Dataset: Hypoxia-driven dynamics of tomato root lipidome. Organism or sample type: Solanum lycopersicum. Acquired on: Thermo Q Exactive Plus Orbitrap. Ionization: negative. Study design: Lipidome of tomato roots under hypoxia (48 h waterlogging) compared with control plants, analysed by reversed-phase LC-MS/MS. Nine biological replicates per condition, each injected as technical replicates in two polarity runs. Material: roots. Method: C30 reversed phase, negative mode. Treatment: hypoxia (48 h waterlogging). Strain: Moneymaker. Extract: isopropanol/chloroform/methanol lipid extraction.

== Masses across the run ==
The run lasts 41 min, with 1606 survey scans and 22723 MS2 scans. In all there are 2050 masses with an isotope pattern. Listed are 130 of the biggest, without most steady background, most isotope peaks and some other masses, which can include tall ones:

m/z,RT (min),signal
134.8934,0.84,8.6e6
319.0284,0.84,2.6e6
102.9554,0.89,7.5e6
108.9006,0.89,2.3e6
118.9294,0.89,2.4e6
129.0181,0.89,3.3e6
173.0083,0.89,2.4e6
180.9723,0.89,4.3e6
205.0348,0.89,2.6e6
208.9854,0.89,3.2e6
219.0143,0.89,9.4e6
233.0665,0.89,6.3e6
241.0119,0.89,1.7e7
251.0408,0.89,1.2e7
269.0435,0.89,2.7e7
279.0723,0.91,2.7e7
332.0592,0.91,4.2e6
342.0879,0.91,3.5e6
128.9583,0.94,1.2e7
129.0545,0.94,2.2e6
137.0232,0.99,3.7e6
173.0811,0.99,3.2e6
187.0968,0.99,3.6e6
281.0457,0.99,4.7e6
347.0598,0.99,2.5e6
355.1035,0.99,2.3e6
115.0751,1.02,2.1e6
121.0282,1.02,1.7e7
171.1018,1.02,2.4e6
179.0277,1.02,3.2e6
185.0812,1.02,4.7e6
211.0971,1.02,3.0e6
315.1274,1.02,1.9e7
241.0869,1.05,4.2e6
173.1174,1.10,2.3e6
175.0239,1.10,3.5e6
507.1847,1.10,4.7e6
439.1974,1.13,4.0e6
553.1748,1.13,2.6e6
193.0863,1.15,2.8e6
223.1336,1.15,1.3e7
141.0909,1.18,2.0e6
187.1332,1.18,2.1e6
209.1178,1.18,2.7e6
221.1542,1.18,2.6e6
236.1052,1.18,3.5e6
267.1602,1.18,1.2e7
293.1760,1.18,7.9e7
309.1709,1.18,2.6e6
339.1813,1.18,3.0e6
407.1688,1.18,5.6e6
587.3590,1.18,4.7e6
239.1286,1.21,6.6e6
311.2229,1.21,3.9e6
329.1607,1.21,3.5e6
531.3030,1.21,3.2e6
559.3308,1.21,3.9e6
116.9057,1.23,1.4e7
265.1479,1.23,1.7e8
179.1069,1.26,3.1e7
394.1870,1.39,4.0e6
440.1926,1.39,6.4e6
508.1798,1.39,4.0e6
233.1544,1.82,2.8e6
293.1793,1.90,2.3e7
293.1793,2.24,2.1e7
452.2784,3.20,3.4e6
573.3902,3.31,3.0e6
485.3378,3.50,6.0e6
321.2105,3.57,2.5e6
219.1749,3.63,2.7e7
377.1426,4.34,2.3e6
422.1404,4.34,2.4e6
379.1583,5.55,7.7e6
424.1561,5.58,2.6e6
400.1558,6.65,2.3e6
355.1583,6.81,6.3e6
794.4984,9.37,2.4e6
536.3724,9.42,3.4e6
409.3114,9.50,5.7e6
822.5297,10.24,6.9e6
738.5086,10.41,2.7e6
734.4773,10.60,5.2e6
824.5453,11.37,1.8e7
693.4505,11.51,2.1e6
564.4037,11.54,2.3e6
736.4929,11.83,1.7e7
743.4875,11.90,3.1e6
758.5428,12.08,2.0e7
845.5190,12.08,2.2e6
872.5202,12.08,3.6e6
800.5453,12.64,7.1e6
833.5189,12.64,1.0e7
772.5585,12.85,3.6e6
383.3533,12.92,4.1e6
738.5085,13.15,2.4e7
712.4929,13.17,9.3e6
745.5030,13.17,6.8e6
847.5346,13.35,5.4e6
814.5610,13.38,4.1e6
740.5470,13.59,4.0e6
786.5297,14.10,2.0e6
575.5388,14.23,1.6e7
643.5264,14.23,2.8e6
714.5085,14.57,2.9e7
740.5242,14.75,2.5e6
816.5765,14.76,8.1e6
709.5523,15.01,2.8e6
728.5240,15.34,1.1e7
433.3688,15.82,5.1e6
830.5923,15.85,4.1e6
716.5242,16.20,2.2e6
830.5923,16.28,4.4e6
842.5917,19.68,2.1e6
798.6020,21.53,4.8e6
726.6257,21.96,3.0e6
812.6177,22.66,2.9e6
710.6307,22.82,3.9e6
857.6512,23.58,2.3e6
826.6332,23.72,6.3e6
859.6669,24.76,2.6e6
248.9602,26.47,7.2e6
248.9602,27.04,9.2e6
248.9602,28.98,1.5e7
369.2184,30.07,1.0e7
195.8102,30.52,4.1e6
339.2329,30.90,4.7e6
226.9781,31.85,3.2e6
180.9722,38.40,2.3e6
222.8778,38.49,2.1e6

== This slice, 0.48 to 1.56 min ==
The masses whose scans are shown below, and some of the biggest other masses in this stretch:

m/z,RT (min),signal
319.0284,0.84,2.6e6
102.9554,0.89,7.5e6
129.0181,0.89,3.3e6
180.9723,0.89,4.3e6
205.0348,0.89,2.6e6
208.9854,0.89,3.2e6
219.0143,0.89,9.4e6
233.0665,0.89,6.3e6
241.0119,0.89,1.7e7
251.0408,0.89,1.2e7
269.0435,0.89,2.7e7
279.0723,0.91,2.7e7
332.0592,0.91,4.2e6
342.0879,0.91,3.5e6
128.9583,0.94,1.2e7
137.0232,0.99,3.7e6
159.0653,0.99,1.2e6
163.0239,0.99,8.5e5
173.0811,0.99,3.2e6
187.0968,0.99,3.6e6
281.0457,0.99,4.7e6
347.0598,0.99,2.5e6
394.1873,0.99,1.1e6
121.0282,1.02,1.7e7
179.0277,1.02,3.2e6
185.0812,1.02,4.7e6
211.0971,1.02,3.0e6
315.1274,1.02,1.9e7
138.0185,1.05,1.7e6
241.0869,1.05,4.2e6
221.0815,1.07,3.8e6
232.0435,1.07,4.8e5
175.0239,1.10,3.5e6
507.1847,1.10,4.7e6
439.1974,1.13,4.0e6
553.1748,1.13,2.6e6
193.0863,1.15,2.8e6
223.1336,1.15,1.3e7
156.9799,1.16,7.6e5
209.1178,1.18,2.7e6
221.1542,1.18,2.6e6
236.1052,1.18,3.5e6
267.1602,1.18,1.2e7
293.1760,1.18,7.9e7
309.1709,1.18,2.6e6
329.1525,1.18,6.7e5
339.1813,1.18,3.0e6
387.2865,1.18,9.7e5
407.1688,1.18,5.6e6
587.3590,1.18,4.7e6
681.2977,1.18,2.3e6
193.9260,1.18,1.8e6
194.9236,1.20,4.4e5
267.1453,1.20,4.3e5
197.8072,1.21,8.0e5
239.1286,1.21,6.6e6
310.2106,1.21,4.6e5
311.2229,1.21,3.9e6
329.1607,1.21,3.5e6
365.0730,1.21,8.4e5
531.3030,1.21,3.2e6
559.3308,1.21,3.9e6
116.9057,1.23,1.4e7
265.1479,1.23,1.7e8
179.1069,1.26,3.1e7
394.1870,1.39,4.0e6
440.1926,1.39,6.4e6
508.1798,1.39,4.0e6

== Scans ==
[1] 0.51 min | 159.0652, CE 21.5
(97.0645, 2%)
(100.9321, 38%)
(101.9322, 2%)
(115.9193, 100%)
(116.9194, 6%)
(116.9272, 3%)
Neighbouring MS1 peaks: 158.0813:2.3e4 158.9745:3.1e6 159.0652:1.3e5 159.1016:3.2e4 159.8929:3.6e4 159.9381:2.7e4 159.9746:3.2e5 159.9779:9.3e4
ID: Likely inorganic or metal-containing ion. The spectrum may be mixed.

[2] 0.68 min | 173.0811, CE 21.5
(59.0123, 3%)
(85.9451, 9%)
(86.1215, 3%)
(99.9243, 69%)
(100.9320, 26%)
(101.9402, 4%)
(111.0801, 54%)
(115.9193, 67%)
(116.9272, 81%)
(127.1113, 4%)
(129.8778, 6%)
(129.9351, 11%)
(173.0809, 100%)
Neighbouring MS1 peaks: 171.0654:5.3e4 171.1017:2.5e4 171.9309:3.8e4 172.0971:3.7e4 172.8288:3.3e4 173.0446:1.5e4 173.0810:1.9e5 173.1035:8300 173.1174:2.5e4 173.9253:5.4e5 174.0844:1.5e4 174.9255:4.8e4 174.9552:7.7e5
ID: Likely inorganic or metal-containing ion.

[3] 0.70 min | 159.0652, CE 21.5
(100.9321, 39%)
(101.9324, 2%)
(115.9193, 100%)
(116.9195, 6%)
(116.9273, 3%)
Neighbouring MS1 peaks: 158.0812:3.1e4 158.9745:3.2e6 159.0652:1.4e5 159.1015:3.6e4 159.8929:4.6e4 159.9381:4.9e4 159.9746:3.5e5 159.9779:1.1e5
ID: Likely inorganic or metal-containing ion. The spectrum may be mixed.

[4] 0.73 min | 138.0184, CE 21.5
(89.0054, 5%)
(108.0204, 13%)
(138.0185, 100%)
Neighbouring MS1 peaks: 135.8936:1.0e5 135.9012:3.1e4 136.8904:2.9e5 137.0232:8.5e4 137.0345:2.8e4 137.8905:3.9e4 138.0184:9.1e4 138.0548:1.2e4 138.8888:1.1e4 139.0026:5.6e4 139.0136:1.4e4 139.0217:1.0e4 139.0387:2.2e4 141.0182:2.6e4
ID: Likely inorganic or metal-containing ion. A better scan would help confirm this.

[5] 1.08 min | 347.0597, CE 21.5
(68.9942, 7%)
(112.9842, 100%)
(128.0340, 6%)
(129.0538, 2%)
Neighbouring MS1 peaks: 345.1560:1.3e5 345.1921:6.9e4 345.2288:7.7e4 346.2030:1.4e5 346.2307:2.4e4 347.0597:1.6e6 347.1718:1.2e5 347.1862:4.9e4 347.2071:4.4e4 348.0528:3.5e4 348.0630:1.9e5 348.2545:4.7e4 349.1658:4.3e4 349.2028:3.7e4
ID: Ion formula probably C11H14F3O9-. Another ion of the same compound would help confirm this.

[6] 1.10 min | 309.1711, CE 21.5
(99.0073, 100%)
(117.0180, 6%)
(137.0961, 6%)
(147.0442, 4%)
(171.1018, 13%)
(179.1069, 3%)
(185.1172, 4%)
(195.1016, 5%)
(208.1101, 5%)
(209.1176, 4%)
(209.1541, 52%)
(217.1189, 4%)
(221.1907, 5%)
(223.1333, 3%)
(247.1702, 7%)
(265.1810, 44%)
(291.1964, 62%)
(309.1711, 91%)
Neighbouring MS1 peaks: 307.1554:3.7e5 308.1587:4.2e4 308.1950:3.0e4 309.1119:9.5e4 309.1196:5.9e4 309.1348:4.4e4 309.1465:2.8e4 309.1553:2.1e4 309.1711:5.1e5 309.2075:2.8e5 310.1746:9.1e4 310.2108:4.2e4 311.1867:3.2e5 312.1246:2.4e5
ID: Ion formula C17H25O5-; adduct and structure open. The spectrum may be mixed.

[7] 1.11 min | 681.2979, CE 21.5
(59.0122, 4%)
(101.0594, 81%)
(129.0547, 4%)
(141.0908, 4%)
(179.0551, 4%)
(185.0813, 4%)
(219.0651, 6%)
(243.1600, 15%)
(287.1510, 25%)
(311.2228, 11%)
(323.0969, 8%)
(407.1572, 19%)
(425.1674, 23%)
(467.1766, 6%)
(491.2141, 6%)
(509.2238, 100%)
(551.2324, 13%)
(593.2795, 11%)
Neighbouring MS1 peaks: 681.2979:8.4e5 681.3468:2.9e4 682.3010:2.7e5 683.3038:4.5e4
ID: C30H49O17-; most likely C29H48O15 as [M+HCOO]-. No structure assigned. Class: Saccharolipids.
Peak formulas, by exact mass:
129.0547 C6H9O3-
243.1600 C13H23O4-
311.2228 C18H31O4-
425.1674 C17H29O12-
467.1766 C19H31O13-
491.2141 C22H35O12-
509.2238 C22H37O13-
Candidates for C29H48O15 [M+HCOO]-, with the chance of each:
CCC(C)C(=O)OC1C(CO)OC(OC2(CO)OC(COC(C)=O)C(O)C2O)C(OC(=O)C(C)CC)C1OC(=O)C(C)CC 0.07
CCCCC(=O)OC1C(CO)OC(OC2(CO)OC(CO)C(OC(C)=O)C2O)C(OC(=O)CCCC)C1OC(=O)CCCC 0.05
CCC(C)C(=O)OC1C(COC(C)=O)OC(OC2(CO)OC(CO)C(O)C2O)C(OC(=O)C(C)CC)C1OC(=O)C(C)CC (in silico) 0.03
not listed 0.85

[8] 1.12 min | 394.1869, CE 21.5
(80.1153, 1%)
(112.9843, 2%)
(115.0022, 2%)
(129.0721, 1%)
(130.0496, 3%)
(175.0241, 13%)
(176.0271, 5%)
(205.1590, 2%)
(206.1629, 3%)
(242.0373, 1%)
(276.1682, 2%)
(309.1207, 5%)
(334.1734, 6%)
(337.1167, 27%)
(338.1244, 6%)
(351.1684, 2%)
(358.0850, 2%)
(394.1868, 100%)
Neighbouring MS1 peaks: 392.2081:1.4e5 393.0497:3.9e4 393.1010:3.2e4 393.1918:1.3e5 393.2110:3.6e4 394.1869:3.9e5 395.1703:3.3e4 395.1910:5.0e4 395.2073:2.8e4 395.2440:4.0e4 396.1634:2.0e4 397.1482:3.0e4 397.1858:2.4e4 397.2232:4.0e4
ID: Ion formula probably C20H28NO7-. A better scan would help confirm this.
Peak formulas, by exact mass:
175.0241 C6H7O6-
205.1590 C14H21O-
337.1167 C16H19NO7-•
338.1244 C16H20NO7-
394.1868 precursor

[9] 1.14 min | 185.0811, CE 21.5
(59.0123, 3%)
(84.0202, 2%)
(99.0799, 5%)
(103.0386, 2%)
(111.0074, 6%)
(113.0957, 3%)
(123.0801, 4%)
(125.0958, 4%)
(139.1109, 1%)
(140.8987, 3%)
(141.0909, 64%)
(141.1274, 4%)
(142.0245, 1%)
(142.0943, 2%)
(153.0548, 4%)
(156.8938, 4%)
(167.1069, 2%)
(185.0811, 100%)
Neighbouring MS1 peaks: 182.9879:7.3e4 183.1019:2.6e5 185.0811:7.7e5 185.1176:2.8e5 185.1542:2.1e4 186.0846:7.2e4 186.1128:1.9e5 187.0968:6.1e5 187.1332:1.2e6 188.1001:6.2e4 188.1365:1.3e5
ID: C9H13O4-; most likely C9H14O4 as [M-H]-. No structure assigned.

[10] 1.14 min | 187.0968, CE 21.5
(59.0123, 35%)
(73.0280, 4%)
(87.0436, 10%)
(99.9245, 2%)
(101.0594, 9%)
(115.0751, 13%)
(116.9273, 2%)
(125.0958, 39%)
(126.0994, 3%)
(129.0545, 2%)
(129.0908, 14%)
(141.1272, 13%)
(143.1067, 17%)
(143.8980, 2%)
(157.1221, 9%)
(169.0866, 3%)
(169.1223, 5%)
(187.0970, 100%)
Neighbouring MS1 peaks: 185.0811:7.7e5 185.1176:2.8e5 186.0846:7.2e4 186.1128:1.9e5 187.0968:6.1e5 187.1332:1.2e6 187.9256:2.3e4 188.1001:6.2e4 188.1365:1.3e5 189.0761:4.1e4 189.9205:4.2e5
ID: Ion formula probably C9H15O4-. The spectrum may be mixed.

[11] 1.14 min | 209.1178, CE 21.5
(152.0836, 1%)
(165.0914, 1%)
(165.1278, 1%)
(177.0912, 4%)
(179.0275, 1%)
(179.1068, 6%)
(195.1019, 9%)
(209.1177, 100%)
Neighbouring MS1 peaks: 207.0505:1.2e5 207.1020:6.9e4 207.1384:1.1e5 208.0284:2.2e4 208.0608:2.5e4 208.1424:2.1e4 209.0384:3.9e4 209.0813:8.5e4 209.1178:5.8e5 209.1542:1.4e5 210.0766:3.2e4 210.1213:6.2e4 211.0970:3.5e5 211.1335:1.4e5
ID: Ion formula C12H17O3-; adduct and structure open. May be an in-source fragment.
Peak formulas, by exact mass:
165.0914 C10H13O2-
165.1278 C11H17O-
177.0912 C11H13O2-
179.1068 C11H15O2-
195.1019 C11H15O3-
209.1177 precursor

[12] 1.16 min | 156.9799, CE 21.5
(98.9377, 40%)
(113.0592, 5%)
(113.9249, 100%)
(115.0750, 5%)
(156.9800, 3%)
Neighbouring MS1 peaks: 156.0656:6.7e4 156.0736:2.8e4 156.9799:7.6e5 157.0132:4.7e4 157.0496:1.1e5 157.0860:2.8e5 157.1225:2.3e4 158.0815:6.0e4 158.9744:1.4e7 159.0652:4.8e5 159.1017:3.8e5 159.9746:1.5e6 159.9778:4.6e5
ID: Likely inorganic or metal-containing ion.

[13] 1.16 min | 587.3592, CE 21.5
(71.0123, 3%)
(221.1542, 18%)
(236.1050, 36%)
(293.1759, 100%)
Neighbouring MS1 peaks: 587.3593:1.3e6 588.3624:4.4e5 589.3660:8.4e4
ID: Ion formula probably C34H51O8-.
Peak formulas, by exact mass:
221.1542 C14H21O2-
236.1050 C13H16O4-•
293.1759 C17H25O4-

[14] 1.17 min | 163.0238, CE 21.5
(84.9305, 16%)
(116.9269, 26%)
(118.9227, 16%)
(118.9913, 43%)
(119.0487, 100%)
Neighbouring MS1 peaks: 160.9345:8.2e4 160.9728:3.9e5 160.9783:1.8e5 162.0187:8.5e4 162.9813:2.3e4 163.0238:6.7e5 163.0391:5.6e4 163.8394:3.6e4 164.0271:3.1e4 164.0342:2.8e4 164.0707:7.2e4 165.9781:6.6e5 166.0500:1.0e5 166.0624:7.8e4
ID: Likely inorganic or metal-containing ion. A better scan would help confirm this.

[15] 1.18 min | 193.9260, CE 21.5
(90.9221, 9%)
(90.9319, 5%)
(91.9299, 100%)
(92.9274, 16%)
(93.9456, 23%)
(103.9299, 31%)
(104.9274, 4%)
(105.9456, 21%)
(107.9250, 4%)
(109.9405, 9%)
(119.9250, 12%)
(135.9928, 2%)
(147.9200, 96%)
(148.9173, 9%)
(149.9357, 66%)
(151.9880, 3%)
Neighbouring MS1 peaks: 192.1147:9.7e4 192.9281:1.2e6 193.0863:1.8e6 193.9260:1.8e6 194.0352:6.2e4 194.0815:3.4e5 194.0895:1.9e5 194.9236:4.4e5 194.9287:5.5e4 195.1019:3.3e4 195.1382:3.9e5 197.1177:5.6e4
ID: Likely inorganic or metal-containing ion.

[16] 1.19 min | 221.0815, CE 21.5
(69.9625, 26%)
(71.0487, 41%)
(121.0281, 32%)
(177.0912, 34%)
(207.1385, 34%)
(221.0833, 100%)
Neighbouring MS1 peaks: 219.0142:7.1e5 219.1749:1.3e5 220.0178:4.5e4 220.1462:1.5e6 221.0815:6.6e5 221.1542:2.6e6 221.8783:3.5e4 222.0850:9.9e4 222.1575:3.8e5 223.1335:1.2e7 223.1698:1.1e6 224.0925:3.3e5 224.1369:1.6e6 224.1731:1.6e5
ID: Ion formula C12H13O4-; adduct and structure open. A better scan would help confirm this. The spectrum may be mixed.

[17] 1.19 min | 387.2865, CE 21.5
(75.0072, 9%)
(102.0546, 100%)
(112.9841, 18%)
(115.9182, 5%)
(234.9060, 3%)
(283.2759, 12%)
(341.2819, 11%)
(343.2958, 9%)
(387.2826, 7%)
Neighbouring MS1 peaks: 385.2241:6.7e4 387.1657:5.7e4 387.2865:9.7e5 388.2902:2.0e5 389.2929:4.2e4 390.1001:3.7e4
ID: Ion formula probably C20H39N2O5-.

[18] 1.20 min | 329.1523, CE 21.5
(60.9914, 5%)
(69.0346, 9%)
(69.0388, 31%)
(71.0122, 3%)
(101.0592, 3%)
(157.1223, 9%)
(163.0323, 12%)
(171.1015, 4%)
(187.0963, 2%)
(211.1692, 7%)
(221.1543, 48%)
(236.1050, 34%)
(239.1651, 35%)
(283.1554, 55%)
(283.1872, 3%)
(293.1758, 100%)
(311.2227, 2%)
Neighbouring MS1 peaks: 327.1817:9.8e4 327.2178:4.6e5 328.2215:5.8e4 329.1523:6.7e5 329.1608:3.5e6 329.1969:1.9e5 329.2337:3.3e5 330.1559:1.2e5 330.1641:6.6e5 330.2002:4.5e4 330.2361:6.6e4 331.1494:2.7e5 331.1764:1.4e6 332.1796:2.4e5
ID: C17H26ClO4-; most likely C17H26O4 as [M+Cl]-. No structure assigned. The spectrum may be mixed.
Peak formulas, by exact mass:
69.0346 C4H5O-
163.0323 C10H8Cl-
221.1543 C14H21O2-
239.1651 C14H23O3-
293.1758 C17H25O4-

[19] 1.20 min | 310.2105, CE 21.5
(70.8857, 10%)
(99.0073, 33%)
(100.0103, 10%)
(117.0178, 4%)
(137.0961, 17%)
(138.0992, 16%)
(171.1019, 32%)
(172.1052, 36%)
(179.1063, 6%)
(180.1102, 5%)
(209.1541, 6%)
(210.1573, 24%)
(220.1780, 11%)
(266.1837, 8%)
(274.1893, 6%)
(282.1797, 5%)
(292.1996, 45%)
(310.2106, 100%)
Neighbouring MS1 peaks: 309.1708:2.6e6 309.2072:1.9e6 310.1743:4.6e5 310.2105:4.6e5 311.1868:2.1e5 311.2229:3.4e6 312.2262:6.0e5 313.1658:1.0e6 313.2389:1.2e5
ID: Ion formula C18H29O4-; adduct and structure open. The selected precursor is its M+1 isotope peak.

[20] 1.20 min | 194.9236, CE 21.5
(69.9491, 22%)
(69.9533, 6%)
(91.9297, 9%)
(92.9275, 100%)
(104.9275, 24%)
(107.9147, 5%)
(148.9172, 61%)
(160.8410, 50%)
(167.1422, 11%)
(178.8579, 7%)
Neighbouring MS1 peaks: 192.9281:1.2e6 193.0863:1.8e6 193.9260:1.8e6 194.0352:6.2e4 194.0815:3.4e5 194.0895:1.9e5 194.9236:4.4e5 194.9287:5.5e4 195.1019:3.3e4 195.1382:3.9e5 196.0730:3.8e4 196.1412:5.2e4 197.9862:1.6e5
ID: Likely inorganic or metal-containing ion. The spectrum may be mixed.

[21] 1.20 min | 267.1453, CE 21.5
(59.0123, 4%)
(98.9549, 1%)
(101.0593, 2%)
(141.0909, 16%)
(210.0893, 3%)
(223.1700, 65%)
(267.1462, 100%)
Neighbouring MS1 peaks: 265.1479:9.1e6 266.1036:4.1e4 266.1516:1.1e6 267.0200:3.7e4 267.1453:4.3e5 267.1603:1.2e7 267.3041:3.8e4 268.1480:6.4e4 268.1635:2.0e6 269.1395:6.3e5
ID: Ion formula probably C12H25O4S-. The selected precursor is its M+2 isotope peak. The spectrum may be mixed.

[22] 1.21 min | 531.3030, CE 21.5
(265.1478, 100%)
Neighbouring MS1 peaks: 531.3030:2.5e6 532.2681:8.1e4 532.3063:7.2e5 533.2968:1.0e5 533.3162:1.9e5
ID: Ion formula probably C24H51O8S2-. Another ion of the same compound would help confirm this.
Peak formulas, by exact mass:
265.1478 C12H25O4S-

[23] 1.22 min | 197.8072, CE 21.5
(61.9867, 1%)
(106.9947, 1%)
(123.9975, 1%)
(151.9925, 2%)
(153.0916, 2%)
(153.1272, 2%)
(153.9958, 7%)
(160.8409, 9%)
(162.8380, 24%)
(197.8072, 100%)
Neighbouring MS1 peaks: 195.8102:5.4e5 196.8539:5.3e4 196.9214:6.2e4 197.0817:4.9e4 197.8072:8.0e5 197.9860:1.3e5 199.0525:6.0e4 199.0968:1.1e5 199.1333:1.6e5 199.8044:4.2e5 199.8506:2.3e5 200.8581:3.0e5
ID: Likely inorganic or metal-containing ion. A better scan would help confirm this.

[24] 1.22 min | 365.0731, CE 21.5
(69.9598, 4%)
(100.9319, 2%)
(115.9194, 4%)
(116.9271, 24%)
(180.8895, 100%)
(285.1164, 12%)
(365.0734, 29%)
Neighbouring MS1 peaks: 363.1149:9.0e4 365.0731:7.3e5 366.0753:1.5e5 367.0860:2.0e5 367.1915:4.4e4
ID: Likely inorganic or metal-containing ion.

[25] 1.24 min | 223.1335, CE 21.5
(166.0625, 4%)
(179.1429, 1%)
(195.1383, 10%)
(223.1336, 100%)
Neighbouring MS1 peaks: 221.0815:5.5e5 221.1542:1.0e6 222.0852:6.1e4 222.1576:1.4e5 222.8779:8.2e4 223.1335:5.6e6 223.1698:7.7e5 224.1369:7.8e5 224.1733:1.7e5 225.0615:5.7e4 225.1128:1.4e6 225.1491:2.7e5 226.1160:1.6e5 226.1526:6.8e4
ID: C13H19O3-; most likely C13H20O3 as [M-H]-. No structure assigned. A better scan would help confirm this.
Peak formulas, by exact mass:
195.1383 C12H19O2-
223.1336 precursor

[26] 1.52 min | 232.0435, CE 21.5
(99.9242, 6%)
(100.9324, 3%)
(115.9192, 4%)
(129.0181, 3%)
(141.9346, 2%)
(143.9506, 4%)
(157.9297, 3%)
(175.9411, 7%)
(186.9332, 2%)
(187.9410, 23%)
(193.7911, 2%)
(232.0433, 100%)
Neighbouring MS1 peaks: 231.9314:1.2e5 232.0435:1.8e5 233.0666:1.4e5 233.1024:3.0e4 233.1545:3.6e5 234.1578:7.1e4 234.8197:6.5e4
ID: Likely inorganic or metal-containing ion.

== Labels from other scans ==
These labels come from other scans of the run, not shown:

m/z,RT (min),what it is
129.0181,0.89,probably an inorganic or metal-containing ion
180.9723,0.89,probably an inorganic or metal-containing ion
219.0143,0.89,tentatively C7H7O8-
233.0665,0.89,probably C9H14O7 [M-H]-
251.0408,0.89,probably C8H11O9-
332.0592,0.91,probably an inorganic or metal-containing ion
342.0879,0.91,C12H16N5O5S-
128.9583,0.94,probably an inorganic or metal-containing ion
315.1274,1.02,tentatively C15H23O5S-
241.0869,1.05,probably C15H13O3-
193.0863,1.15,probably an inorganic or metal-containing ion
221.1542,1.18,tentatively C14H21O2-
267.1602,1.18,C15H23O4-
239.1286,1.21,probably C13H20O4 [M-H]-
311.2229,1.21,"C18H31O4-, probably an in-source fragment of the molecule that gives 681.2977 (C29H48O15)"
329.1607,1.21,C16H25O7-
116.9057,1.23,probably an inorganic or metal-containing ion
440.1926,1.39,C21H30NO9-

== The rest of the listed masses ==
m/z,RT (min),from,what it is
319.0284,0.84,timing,probably [M+HCOO+HCOONa]- of the molecule that gives 251.0408 (C7H10O7)
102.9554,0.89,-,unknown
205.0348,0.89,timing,probably [M-H]- of the molecule that gives 251.0408 (C7H10O7)
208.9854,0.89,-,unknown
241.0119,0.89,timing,probably [M+Cl]- of the molecule that gives 251.0408 (C7H10O7)
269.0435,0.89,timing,probably [M+Cl]- of the molecule that gives 233.0665 (C9H14O7)
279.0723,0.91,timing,probably [M+HCOO]- of the molecule that gives 233.0665 (C9H14O7)
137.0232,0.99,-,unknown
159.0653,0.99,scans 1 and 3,probably an inorganic or metal-containing ion
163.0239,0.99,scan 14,probably an inorganic or metal-containing ion
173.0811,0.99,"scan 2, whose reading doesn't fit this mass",unknown
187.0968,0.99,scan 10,tentatively C9H15O4- (the spectrum may be mixed)
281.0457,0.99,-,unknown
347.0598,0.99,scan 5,tentatively C11H14F3O9-
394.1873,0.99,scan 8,tentatively C20H28NO7-
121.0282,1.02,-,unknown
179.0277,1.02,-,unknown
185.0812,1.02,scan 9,probably C9H14O4 [M-H]-
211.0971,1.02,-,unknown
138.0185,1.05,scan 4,probably an inorganic or metal-containing ion
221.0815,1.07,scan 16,probably C12H13O4- (the spectrum may be mixed)
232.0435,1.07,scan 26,probably an inorganic or metal-containing ion
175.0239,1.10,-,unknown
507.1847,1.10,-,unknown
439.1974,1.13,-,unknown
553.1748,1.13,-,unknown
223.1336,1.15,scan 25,probably C13H20O3 [M-H]-
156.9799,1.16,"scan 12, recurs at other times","probably an inorganic or metal-containing ion (perhaps background, or a peak's tail)"
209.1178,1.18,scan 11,probably C12H17O3-
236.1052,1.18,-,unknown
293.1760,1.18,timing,probably [M-H]- of the molecule that gives 329.1525 (C17H26O4)
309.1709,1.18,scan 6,probably C17H25O5- (the spectrum may be mixed)
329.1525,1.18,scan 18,probably C17H26O4 [M+Cl]- (the spectrum may be mixed)
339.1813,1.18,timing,probably [M+HCOO]- of the molecule that gives 329.1525 (C17H26O4)
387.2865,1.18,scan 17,tentatively C20H39N2O5-
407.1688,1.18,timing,probably [M+CF3COO]- of the molecule that gives 329.1525 (C17H26O4)
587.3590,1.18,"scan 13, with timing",probably [2M-H]- of the molecule that gives 329.1525 (C17H26O4)
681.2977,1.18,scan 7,probably C29H48O15 [M+HCOO]-
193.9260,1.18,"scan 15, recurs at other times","probably an inorganic or metal-containing ion (perhaps background, or a peak's tail)"
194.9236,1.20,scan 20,probably an inorganic or metal-containing ion
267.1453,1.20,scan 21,perhaps an isotope peak of C12H25O4S-
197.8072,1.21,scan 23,probably an inorganic or metal-containing ion
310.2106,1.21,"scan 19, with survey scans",probably an isotope peak of 309.2073
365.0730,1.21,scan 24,probably an inorganic or metal-containing ion
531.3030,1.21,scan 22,tentatively C24H51O8S2-
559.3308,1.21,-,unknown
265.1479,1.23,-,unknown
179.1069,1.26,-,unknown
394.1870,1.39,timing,probably [M-H]- of the molecule that gives 440.1926 (C20H29NO7)
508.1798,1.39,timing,probably [M+HCOO+HCOONa]- of the molecule that gives 440.1926 (C20H29NO7)

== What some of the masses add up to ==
- At 0.89 min, 3 masses probably come from one molecule, C9H14O7: 233.0665 [M-H]-, 279.0723 [M+HCOO]- and 269.0435 [M+Cl]-.
- At 0.89 min, 4 masses probably come from one molecule, C7H10O7: 251.0408 [M+HCOO]-, 205.0348 [M-H]-, 241.0119 [M+Cl]- and 319.0284 [M+HCOO+HCOONa]-.
- At 1.18 min, 2 masses probably come from one molecule, C29H48O15: 681.2977 [M+HCOO]- and 311.2229 fragment.
- At 1.18 min, 5 masses probably come from one molecule, C17H26O4: 329.1525 [M+Cl]-, 293.1760 [M-H]-, 339.1813 [M+HCOO]-, 407.1688 [M+CF3COO]- and 587.3590 [2M-H]-.
- At 1.39 min, 3 masses probably come from one molecule, C20H29NO7: 440.1926 [M+HCOO]-, 394.1870 [M-H]- and 508.1798 [M+HCOO+HCOONa]-.